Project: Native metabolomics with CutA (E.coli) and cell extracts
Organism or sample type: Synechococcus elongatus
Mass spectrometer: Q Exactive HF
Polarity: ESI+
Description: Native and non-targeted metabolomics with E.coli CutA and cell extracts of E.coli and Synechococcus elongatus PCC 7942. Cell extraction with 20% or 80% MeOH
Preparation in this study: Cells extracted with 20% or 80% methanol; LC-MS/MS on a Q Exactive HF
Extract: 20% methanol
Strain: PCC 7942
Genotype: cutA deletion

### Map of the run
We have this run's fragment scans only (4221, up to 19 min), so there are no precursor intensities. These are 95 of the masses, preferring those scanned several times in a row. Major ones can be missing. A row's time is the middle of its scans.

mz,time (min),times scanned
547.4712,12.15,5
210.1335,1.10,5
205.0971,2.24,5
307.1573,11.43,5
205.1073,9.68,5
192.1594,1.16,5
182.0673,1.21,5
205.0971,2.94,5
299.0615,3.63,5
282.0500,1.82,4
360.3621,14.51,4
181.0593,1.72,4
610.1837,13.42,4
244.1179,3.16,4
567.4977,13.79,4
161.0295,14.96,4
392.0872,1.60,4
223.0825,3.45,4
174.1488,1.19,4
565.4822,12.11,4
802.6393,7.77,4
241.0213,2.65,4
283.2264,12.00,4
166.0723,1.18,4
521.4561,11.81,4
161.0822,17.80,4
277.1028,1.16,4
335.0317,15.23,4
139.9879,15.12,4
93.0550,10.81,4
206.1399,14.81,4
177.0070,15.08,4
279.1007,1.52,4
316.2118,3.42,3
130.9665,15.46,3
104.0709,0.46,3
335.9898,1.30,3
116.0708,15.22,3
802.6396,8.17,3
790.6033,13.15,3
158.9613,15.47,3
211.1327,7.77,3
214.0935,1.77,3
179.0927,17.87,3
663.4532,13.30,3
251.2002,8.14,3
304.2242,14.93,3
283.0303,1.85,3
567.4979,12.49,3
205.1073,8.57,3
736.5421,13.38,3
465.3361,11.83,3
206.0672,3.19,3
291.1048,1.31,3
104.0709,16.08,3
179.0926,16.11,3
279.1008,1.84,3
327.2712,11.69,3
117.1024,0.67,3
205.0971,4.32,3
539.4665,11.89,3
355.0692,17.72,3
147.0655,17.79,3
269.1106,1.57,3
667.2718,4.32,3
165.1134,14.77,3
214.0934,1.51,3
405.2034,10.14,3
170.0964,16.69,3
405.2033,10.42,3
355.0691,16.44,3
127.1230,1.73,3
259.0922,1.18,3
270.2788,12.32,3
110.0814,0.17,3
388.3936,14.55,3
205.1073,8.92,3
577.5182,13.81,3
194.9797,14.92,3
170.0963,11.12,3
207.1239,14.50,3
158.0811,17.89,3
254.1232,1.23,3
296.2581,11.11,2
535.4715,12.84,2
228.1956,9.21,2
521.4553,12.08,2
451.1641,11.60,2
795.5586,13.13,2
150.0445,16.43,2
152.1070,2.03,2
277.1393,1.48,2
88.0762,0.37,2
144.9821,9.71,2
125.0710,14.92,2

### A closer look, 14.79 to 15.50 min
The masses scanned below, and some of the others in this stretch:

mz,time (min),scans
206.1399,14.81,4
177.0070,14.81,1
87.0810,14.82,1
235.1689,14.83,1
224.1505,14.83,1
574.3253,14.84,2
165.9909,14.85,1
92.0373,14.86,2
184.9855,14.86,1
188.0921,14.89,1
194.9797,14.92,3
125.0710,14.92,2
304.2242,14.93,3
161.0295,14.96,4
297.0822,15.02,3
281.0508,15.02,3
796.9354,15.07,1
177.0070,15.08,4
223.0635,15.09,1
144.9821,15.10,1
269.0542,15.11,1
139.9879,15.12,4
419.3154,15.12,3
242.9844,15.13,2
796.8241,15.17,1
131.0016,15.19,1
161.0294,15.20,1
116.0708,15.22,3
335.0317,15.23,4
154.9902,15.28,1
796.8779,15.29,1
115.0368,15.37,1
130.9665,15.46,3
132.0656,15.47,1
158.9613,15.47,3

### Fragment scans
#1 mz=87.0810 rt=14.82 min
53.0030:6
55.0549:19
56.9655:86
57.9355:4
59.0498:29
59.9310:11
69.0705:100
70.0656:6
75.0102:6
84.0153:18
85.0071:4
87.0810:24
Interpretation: Mass differences fit H2O to 69.0705, C2H4 to 59.0498, CH4O to 55.0549. Fragments with one fitting formula: 69.0705 C5H9+. No confident formula. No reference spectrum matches.

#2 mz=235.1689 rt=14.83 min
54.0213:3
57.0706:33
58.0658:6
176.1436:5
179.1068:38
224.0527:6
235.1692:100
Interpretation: Ion C15H23O2+, likely [M+H]+ of C15H22O2; structure open. Confidence 0.96.
Fragment ions:
  57.0706 C4H9+
  179.1068 C11H15O2+ loss of C4H8
  235.1692 C15H23O2+ (precursor)
Chance of each structure for C15H22O2 [M+H]+:
  3,5-Ditert-butyl-4-hydroxybenzaldehyde, CC(C)(C)c1cc(C=O)cc(C(C)(C)C)c1O: 0.49
  3,5-Di-tert-butylsalicylaldehyde, CC(C)(C)c1cc(C=O)c(O)c(C(C)(C)C)c1: 0.07
  other: 0.44

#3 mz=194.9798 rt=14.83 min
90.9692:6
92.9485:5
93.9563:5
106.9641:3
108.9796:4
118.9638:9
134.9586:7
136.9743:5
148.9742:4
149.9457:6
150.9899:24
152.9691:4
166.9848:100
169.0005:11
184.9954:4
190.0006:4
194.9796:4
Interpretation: Likely inorganic or metal-containing ion. Confidence 0.80.

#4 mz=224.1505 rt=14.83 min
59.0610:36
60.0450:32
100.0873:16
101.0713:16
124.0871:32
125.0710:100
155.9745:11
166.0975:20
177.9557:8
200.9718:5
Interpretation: Composition C10H18N5O+; not identified further. Another ion of the same compound would help confirm this. Confidence 0.98.
Fragment ions:
  59.0610 C2H7N2+
  60.0450 C2H6NO+
  100.0873 C4H10N3+
  101.0713 C4H9N2O+
  124.0871 C6H10N3+
  125.0710 C6H9N2O+ loss of C4H9N3
  166.0975 C8H12N3O+ loss of C2H6N2

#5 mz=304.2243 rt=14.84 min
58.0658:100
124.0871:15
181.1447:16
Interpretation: Ion C15H26N7+, likely [M+H]+ of C15H25N7; structure open. Confidence 0.78.
Fragment ions:
  58.0658 C3H8N+
  124.0871 C6H10N3+
  181.1447 C9H17N4+

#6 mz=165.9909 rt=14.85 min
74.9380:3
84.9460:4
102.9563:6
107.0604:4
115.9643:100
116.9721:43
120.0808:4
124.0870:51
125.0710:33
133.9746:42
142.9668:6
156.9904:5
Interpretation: Likely inorganic or metal-containing ion. Confidence 0.80.

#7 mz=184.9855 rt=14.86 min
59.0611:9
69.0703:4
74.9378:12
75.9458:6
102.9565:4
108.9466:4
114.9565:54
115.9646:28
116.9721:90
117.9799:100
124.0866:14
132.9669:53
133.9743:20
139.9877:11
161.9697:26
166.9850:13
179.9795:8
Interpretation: Likely inorganic or metal-containing ion. Confidence 0.80.

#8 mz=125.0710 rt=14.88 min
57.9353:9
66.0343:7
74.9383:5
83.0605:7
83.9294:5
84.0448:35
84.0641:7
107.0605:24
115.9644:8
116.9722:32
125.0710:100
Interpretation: Composition C6H9N2O+; not identified further. Confidence 0.99.
Fragment ions:
  66.0343 C4H4N+ loss of C2H5NO
  83.0605 C4H7N2+ loss of C2H2O
  84.0448 C4H6NO+ loss of C2H3N
  107.0605 C6H7N2+ loss of H2O
  125.0710 C6H9N2O+ (precursor)

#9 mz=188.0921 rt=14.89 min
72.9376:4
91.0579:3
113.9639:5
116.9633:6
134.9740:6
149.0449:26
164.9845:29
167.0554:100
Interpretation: Likely siloxane background ion. Confidence 0.95.

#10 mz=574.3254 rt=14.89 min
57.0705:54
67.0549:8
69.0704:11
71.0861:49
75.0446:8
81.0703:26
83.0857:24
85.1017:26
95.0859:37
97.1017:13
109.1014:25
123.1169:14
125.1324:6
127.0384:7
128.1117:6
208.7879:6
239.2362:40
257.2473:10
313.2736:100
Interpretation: A weak lead: SQMG 16:0, C25H48O11S, [M+NH4]+. Confidence 0.68.
Fragment ions:
  57.0705 C4H9+
  67.0549 C5H7+
  69.0704 C5H9+
  71.0861 C5H11+
  75.0446 C3H7O2+
  81.0703 C6H9+
  83.0857 C6H11+
  85.1017 C6H13+
  95.0859 C7H11+
  97.1017 C7H13+
  109.1014 C8H13+
  123.1169 C9H15+
  125.1324 C9H17+
  127.0384 C6H7O3+
  257.2473 C16H33O2+
  313.2736 C19H37O3+

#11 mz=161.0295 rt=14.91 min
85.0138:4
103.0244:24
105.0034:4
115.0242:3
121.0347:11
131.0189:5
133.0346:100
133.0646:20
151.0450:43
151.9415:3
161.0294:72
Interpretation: Likely magnesium adduct ion: MgC4H9O5+. A better scan would help confirm this. Confidence 0.92.

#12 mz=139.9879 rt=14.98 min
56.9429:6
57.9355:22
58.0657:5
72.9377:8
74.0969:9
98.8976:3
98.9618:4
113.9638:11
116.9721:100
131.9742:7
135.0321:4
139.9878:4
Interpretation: Likely inorganic or metal-containing ion. Confidence 0.80.

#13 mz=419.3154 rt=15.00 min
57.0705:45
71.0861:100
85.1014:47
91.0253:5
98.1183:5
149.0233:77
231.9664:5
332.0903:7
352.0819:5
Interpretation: Formula candidates: C26H43O4+, score 0.84. Top candidate: [M+H]+ of C26H42O4. If C26H43O4+: assigned product ions: 149.0233 C8H5O3+, 85.1014 C6H13+, 71.0861 C5H11+, 57.0705 C4H9+. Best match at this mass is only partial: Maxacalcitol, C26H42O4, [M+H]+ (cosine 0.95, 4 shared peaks).

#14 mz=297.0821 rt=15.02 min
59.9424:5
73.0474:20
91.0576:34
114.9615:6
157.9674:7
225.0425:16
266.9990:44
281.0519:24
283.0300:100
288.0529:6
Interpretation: Likely iron adduct ion: FeC10H25O4S+. Confidence 0.68.

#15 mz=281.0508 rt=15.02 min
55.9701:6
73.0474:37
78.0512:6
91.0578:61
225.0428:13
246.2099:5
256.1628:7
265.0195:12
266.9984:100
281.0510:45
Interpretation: Likely siloxane background ion. Confidence 0.95.

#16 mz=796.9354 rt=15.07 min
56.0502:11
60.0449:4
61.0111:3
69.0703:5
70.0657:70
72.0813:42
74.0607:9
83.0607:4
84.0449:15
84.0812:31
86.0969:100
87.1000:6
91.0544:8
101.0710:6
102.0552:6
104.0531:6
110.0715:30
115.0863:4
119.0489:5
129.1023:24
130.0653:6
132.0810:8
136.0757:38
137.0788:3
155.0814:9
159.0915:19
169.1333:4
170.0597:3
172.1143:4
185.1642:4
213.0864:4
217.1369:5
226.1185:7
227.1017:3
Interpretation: Fragments with one fitting formula: 159.0915 C10H11N2+, 155.0814 C7H11N2O2+, 136.0757 C8H10NO+, 132.0810 C9H10N+, 130.0653 C9H8N+, 129.1023 C6H13N2O+, 110.0715 C5H8N3+, 102.0552 C4H8NO2+, 101.0710 C4H9N2O+, 91.0544 C7H7+, 86.0969 C5H12N+, 84.0812 C5H10N+, 84.0449 C4H6NO+, 74.0607 C3H8NO+, 72.0813 C4H10N+, 70.0657 C4H8N+, 69.0703 C5H9+. No confident formula. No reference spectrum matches.

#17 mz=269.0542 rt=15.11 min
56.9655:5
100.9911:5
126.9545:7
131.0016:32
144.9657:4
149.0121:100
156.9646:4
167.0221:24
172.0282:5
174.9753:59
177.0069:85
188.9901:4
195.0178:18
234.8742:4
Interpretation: Likely metal adduct ion. Confidence 0.77.

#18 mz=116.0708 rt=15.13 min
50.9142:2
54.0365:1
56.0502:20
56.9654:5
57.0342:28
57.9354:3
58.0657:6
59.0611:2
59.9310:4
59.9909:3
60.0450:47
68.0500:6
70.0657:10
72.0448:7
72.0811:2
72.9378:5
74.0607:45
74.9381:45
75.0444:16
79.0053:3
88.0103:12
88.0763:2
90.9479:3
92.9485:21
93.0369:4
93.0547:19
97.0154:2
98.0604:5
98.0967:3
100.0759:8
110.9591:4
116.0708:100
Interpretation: Composition C5H10NO2+; not identified further. Confidence 0.99.
Fragment ions:
  56.0502 C3H6N+ loss of C2H4O2
  57.0342 C3H5O+ loss of C2H5NO
  58.0657 C3H8N+ loss of C2H2O2
  60.0450 C2H6NO+ loss of C3H4O
  68.0500 C4H6N+ loss of CH4O2
  70.0657 C4H8N+ loss of CH2O2
  72.0448 C3H6NO+ loss of C2H4O
  72.0811 C4H10N+ loss of CO2
  74.0607 C3H8NO+ loss of C2H2O
  75.0444 C3H7O2+ loss of C2H3N
  88.0763 C4H10NO+ loss of CO
  98.0604 C5H8NO+ loss of H2O
  116.0708 C5H10NO2+ (precursor)

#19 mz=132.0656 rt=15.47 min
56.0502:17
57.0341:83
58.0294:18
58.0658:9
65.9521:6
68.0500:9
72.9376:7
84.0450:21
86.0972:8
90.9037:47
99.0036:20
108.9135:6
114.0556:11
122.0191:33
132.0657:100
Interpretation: Composition C5H10NO3+; not identified further. Confidence 0.99.
Fragment ions:
  56.0502 C3H6N+ loss of C2H4O3
  57.0341 C3H5O+ loss of C2H5NO2
  58.0294 C2H4NO+ loss of C3H6O2
  58.0658 C3H8N+ loss of C2H2O3
  68.0500 C4H6N+ loss of CH2O2 + H2O
  84.0450 C4H6NO+ loss of CH4O2
  114.0556 C5H8NO2+ loss of H2O
  132.0657 C5H10NO3+ (precursor)
Chance of each structure for C5H9NO3 [M+H]+:
  [2-(hydroxymethyl)-4,5-dihydro-1,3-oxazol-4-yl]methanol, OCC1=NC(CO)CO1: 0.08
  2-(hydroxymethyl)-3,4-dihydro-2H-pyrrole-3,4-diol, OCC1N=CC(O)C1O: 0.08
  5-(hydroxymethyl)-4,6-dihydro-1,3-oxazin-5-ol, OCC1(O)CN=COC1: 0.03
  other: 0.81

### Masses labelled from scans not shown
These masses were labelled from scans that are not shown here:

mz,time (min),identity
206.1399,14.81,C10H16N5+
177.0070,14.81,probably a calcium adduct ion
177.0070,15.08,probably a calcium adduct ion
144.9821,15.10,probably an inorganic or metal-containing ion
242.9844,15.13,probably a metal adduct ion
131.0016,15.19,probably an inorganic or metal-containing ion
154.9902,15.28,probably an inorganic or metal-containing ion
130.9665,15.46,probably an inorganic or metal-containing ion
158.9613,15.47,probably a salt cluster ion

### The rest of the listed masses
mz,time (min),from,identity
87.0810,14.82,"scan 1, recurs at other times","unassigned (perhaps background, or a peak's tail)"
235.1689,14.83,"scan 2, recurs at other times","probably C15H22O2 [M+H]+ (perhaps background, or a peak's tail)"
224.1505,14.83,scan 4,probably C10H18N5O+
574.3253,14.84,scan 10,"tentatively SQMG 16:0, C25H48O11S [M+NH4]+"
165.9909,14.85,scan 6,probably an inorganic or metal-containing ion
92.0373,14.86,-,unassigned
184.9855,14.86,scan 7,probably an inorganic or metal-containing ion
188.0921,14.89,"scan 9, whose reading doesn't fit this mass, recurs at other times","unassigned (perhaps background, or a peak's tail)"
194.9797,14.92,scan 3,probably an inorganic or metal-containing ion
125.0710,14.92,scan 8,C6H9N2O+
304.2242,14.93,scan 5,probably C15H25N7 [M+H]+
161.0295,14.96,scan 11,probably a magnesium adduct ion
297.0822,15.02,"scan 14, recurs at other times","probably an iron adduct ion (perhaps background, or a peak's tail)"
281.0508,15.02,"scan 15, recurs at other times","probably a siloxane background ion (perhaps background, or a peak's tail)"
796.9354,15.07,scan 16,unassigned
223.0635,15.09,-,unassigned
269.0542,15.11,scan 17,probably a metal adduct ion
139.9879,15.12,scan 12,probably an inorganic or metal-containing ion
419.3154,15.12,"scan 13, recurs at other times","unassigned (perhaps background, or a peak's tail)"
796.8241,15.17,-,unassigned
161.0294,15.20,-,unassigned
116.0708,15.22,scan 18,C5H10NO2+
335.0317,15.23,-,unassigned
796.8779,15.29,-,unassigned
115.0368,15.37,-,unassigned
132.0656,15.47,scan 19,C5H10NO3+